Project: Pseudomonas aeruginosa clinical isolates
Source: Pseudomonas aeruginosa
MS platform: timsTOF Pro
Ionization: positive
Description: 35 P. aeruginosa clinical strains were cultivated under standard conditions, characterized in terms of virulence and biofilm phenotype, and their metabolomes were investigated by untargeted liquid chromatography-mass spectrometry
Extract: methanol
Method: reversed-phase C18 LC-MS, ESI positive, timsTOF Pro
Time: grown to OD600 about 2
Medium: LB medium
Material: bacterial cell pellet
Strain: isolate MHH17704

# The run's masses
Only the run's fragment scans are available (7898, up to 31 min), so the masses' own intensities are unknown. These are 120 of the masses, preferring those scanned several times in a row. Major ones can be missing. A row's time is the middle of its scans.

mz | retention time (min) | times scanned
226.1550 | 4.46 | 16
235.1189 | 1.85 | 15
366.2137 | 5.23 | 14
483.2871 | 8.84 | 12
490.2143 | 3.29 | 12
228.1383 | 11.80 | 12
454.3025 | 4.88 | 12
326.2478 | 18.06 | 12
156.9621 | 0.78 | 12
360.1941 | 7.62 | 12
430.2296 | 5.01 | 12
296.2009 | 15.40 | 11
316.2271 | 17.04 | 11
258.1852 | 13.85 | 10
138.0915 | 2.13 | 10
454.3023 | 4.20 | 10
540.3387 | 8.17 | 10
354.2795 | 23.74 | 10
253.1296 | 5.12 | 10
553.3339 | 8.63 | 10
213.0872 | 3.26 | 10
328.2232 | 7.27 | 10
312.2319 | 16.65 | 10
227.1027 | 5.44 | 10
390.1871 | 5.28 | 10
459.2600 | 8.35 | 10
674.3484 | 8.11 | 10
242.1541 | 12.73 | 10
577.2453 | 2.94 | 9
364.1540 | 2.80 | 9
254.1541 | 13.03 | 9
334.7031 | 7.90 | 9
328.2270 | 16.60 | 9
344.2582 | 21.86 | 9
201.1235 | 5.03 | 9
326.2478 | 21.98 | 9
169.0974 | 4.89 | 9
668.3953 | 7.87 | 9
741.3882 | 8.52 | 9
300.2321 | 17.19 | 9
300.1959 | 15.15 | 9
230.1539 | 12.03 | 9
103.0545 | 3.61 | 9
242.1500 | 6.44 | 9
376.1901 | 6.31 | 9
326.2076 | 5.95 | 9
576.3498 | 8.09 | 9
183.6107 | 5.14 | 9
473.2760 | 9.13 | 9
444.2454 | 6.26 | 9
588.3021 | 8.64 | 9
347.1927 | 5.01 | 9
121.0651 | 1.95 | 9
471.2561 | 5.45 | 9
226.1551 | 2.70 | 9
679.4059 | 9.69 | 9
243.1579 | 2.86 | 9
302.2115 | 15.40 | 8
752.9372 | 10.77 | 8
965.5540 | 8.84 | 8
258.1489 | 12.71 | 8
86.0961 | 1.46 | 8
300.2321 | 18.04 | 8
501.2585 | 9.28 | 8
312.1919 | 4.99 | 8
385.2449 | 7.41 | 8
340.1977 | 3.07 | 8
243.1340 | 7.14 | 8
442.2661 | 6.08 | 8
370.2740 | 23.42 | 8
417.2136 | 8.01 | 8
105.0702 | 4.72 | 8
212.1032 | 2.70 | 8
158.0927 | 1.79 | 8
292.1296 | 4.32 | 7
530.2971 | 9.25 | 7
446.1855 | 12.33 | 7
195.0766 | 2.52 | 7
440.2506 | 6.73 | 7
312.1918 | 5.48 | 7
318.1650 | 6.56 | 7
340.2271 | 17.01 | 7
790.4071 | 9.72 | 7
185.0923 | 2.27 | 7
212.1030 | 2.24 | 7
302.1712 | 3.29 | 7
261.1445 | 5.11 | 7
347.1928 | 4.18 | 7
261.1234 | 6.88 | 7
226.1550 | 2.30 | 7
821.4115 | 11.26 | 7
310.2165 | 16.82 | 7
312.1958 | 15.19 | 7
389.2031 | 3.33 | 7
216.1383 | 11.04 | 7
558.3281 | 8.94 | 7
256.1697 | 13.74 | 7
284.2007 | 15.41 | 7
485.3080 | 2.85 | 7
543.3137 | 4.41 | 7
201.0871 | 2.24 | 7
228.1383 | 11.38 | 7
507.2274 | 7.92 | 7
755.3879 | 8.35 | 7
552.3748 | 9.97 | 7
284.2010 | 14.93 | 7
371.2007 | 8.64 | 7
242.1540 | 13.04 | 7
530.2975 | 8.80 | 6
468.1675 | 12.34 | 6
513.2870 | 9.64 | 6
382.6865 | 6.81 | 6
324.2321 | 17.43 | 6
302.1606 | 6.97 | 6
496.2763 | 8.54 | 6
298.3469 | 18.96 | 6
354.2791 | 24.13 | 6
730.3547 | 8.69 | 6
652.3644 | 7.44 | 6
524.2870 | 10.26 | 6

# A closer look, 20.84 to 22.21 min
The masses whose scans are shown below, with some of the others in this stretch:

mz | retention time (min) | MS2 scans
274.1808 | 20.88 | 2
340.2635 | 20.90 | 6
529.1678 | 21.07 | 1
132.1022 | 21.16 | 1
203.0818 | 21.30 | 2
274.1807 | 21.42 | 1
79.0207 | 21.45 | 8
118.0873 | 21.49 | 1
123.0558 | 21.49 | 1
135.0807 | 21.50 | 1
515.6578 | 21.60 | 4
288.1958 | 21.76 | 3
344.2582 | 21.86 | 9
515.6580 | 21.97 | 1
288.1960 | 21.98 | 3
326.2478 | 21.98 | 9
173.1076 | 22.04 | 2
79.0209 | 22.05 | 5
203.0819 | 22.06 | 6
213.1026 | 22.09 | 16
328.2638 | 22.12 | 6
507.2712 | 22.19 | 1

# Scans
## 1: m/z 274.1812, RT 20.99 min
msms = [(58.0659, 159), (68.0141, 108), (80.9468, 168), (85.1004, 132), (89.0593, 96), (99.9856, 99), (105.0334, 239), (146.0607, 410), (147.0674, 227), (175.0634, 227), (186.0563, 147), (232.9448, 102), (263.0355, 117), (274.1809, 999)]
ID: Small ions: 89.0593 C4H9O2+. Often a marker: 89.0593 (polyethylene glycol unit); isomers are possible.

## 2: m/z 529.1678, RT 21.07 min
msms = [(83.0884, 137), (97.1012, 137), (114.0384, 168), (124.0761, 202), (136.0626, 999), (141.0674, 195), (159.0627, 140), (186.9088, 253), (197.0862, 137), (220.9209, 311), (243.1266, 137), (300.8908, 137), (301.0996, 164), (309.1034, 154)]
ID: Small ions: 124.0761 C7H10NO+, 97.1012 C7H13+.

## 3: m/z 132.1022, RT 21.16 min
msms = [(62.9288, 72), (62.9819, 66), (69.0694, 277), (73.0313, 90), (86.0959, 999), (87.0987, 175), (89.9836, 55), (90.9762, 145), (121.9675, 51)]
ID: Neutral losses: CH2O2 to 86.0959. Tentative composition C6H14NO2+. The call may need more than this one scan.
Chance of each structure for C6H13NO2 [M+H]+: Isoleucine, CCC(C)C(N)C(=O)O: 0.18; Leucine, CC(C)CC(N)C(=O)O: 0.05; Norleucine, CCCCC(N)C(=O)O: 0.04; none of these: 0.73

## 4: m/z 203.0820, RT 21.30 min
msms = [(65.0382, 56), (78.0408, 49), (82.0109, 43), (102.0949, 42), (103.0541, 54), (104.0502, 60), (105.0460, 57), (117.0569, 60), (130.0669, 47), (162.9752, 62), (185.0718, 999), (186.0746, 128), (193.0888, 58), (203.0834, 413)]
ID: Neutral losses: H2O to 185.0718. Small ions: 104.0502 C7H6N+, 103.0541 C8H7+, 65.0382 C5H5+. Candidate ion formulas, none certain: C11H11N2O2+ 0.77. If right, neutral C11H10N2O2, [M+H]+. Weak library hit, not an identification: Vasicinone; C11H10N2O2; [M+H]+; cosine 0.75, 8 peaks.

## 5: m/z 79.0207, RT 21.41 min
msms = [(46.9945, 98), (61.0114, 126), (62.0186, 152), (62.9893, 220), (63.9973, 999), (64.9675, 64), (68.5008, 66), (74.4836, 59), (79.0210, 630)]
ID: Neutral losses: H2O to 61.0114. [M+H]+ of C2H6OS, probably Dimethyl sulfoxide, C[S+](C)[O-].
Chance of each structure for C2H6OS [M+H]+: Dimethyl sulfoxide, C[S+](C)[O-]: 0.78; none of these: 0.22

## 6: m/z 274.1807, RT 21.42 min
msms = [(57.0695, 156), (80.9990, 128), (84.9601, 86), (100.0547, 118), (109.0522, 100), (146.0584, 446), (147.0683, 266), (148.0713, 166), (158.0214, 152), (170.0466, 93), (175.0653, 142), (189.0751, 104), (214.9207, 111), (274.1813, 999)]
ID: Tentative composition C17H24NO2+.

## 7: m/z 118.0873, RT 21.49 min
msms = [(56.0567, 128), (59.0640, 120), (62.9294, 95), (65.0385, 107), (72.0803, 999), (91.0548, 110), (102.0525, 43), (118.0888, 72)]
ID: Ion formula C5H12NO2+; adduct and structure open.

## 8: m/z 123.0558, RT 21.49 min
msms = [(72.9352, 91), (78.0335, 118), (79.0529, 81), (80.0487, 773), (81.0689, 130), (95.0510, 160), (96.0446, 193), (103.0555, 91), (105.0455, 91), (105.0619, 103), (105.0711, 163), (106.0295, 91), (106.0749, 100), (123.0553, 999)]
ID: Neutral losses: NH3 to 106.0295, H2O to 105.0455, HCN to 96.0446, CH3NO to 78.0335. Tentative composition C6H7N2O+. The call may need more than this one scan.
Chance of each structure for C6H6N2O [M+H]+: Nicotinamide, NC(=O)c1cccnc1: 0.50; Isonicotinamide, NC(=O)c1ccncc1: 0.03; none of these: 0.47

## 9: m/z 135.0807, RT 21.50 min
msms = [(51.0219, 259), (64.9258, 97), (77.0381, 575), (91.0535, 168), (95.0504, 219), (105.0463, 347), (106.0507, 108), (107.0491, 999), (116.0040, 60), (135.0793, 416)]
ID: Neutral losses: C2H4 to 107.0491. Tentative composition C9H11O+. The call may need more than this one scan.

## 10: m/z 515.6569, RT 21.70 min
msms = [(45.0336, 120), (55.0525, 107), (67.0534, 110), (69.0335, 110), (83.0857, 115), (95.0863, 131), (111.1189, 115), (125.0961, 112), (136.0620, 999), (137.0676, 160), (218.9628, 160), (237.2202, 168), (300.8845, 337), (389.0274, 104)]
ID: Small ions: 136.0620 C5H6N5+, 125.0961 C8H13O+, 83.0857 C6H11+, 69.0335 C4H5O+, 45.0336 C2H5O+. Often a marker: 136.0620 (protonated adenine); isomers are possible.

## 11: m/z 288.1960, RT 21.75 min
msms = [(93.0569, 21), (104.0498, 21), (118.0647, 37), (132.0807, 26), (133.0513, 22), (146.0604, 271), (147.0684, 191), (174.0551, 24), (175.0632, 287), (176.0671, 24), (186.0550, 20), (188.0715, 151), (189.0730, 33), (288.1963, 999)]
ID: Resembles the [M+H]+ spectrum of 2-heptyl-3-hydroxy-4(1H)-Quinolone (CCCCCCCc1[nH]c2ccccc2c(=O)c1O, m/z 260.1645); the precursor differs by +C2H4. That gives C18H25NO2 ([M+H]+). The scaffold is a hypothesis.

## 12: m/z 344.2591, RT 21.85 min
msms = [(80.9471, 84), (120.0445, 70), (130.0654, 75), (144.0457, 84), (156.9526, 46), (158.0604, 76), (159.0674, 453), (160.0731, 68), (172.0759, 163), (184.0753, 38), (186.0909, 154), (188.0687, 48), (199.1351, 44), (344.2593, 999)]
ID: Tentative composition C22H34NO2+. Likely class: Quinolines and derivatives.

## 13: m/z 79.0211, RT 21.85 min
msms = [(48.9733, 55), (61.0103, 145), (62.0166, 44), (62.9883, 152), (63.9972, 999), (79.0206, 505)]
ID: Neutral losses: H2O to 61.0103. Likely Dimethyl sulfoxide, C[S+](C)[O-] or a close isomer (C2H6OS, [M+H]+).
Chance of each structure for C2H6OS [M+H]+: Dimethyl sulfoxide, C[S+](C)[O-]: 0.45; none of these: 0.55

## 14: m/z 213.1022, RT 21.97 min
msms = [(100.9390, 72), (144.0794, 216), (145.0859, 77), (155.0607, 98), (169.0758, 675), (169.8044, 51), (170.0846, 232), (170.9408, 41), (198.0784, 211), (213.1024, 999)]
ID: [M+H]+ of C13H12N2O, probably Harmine, COc1ccc2c(c1)[nH]c1c(C)nccc12. Likely class: Harmala alkaloids.
Chance of each structure for C13H12N2O [M+H]+: Harmine, COc1ccc2c(c1)[nH]c1c(C)nccc12: 0.86; none of these: 0.14

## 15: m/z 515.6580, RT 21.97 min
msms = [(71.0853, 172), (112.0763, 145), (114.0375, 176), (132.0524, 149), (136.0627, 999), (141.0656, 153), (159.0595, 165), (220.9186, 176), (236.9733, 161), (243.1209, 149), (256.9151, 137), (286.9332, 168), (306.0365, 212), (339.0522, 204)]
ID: Small ions: 141.0656 C6H9N2O2+, 112.0763 C6H10NO+, 71.0853 C5H11+.

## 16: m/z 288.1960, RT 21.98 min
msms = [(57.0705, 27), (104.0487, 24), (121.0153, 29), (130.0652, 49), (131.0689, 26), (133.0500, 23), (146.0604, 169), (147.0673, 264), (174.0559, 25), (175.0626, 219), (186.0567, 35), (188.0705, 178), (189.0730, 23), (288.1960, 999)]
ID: Ion formula C18H26NO2+; adduct and structure open. This scan alone may not settle the call.

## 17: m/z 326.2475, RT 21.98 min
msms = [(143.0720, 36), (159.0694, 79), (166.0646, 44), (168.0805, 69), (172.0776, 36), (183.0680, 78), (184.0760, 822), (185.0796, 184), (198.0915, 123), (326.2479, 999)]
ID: Candidate ion formulas, none certain: C22H32NO+ 0.78. If right, neutral C22H31NO, [M+H]+.

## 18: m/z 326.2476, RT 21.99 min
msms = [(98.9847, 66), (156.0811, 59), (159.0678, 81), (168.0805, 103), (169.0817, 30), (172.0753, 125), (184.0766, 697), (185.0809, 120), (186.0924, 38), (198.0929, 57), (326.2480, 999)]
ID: Small ions: 156.0811 C11H10N+. Candidate ion formulas, none certain: C22H32NO+ 0.82. If right, neutral C22H31NO, [M+H]+.

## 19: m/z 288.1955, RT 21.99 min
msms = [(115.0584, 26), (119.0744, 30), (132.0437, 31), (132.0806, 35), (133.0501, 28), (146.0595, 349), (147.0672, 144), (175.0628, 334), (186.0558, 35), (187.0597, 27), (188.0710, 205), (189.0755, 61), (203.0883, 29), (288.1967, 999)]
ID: Ion formula C18H26NO2+; adduct and structure open. This scan alone may not settle the call.

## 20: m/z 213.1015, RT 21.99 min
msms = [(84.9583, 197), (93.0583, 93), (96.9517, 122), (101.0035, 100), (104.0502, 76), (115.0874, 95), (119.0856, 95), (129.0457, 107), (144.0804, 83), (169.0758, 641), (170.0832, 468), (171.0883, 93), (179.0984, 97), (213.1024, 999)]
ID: Tentative composition C13H13N2O+.

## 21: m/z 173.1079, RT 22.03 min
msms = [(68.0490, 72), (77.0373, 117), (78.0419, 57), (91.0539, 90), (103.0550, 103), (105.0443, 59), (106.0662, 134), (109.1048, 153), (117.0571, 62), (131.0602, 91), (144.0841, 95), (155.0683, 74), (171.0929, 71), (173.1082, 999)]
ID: Neutral losses: C3H6 to 131.0602, C5H8 to 105.0443. Ion formula C11H13N2+; adduct and structure open. This scan alone may not settle the call.

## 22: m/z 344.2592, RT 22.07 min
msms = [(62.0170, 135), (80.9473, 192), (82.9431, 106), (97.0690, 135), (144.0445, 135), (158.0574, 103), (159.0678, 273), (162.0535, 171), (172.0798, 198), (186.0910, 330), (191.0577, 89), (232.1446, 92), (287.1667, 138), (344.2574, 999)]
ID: Tentative composition C22H34NO2+. This scan alone may not settle the call.

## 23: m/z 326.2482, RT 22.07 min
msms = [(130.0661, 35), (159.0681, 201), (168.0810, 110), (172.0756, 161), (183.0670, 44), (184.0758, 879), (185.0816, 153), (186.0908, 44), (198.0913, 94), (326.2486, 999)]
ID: Candidate ion formulas, none certain: C22H32NO+ 0.73. If right, neutral C22H31NO, [M+H]+.

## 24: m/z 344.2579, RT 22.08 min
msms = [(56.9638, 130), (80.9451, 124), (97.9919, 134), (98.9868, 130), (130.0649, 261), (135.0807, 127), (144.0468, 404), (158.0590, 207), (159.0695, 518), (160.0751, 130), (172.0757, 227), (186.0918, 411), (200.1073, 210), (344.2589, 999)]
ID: Tentative composition C22H34NO2+.

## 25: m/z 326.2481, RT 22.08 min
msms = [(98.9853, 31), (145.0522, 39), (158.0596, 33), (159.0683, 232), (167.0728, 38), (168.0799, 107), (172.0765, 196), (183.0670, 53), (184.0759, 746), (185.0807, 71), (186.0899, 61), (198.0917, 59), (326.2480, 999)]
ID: Candidate ion formulas, none certain: C22H32NO+ 0.85. If right, neutral C22H31NO, [M+H]+.

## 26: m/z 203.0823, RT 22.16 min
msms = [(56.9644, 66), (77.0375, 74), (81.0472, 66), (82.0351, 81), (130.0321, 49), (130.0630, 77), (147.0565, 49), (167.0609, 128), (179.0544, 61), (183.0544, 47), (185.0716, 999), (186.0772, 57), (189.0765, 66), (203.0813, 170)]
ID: Neutral losses: H2O to 185.0716, 2 H2O to 167.0609. [M+H]+ of C11H10N2O2, probably Vasicinone, O=c1c2ccccc2nc2n1CCC2O. Likely class: Diazanaphthalenes. This scan alone may not settle the call.
Chance of each structure for C11H10N2O2 [M+H]+: Vasicinone, O=c1c2ccccc2nc2n1CCC2O: 0.82; none of these: 0.18

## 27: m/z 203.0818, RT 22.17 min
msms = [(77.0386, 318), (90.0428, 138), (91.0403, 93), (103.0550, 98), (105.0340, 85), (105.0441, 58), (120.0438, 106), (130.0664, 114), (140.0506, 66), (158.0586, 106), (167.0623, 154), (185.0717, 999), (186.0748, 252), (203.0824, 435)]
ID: Neutral losses: H2O to 185.0717. Likely Vasicinone, O=c1c2ccccc2nc2n1CCC2O or a close isomer (C11H10N2O2, [M+H]+). Likely class: Diazanaphthalenes.
Chance of each structure for C11H10N2O2 [M+H]+: Vasicinone, O=c1c2ccccc2nc2n1CCC2O: 0.42; none of these: 0.58

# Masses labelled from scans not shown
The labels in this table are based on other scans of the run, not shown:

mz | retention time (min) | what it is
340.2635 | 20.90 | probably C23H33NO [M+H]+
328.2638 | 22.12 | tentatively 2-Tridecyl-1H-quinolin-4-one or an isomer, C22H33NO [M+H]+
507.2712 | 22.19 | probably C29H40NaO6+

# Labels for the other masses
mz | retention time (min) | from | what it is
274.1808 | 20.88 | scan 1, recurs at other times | unknown (perhaps background, or a peak's tail)
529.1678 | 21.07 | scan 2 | unknown
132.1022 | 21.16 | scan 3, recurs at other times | tentatively C6H14NO2+ (perhaps background, or a peak's tail)
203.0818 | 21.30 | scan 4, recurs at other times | unknown (perhaps background, or a peak's tail)
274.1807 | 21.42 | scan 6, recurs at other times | tentatively C17H24NO2+ (perhaps background, or a peak's tail)
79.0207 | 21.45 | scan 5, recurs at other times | likely Dimethyl sulfoxide, C2H6OS [M+H]+, usually a lab contaminant (perhaps background, or a peak's tail)
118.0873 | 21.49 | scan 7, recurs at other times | C5H12NO2+ (perhaps background, or a peak's tail)
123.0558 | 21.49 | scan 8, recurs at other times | tentatively C6H7N2O+ (perhaps background, or a peak's tail)
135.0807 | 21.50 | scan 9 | tentatively C9H11O+
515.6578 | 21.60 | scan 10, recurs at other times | unknown (perhaps background, or a peak's tail)
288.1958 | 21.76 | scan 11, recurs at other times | probably C18H25NO2 [M+H]+ (perhaps background, or a peak's tail)
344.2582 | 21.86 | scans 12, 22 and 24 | tentatively C22H34NO2+
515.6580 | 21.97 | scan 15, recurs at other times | unknown (perhaps background, or a peak's tail)
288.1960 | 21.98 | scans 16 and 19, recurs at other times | probably C18H26NO2+ (perhaps background, or a peak's tail)
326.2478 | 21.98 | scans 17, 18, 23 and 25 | unknown
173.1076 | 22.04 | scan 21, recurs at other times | probably C11H13N2+ (perhaps background, or a peak's tail)
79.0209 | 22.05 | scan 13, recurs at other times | likely Dimethyl sulfoxide or an isomer, C2H6OS [M+H]+, usually a lab contaminant (perhaps background, or a peak's tail)
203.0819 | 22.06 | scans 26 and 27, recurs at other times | likely Vasicinone, C11H10N2O2 [M+H]+ (perhaps background, or a peak's tail)
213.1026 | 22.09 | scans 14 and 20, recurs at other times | likely Harmine, C13H12N2O [M+H]+ (perhaps background, or a peak's tail)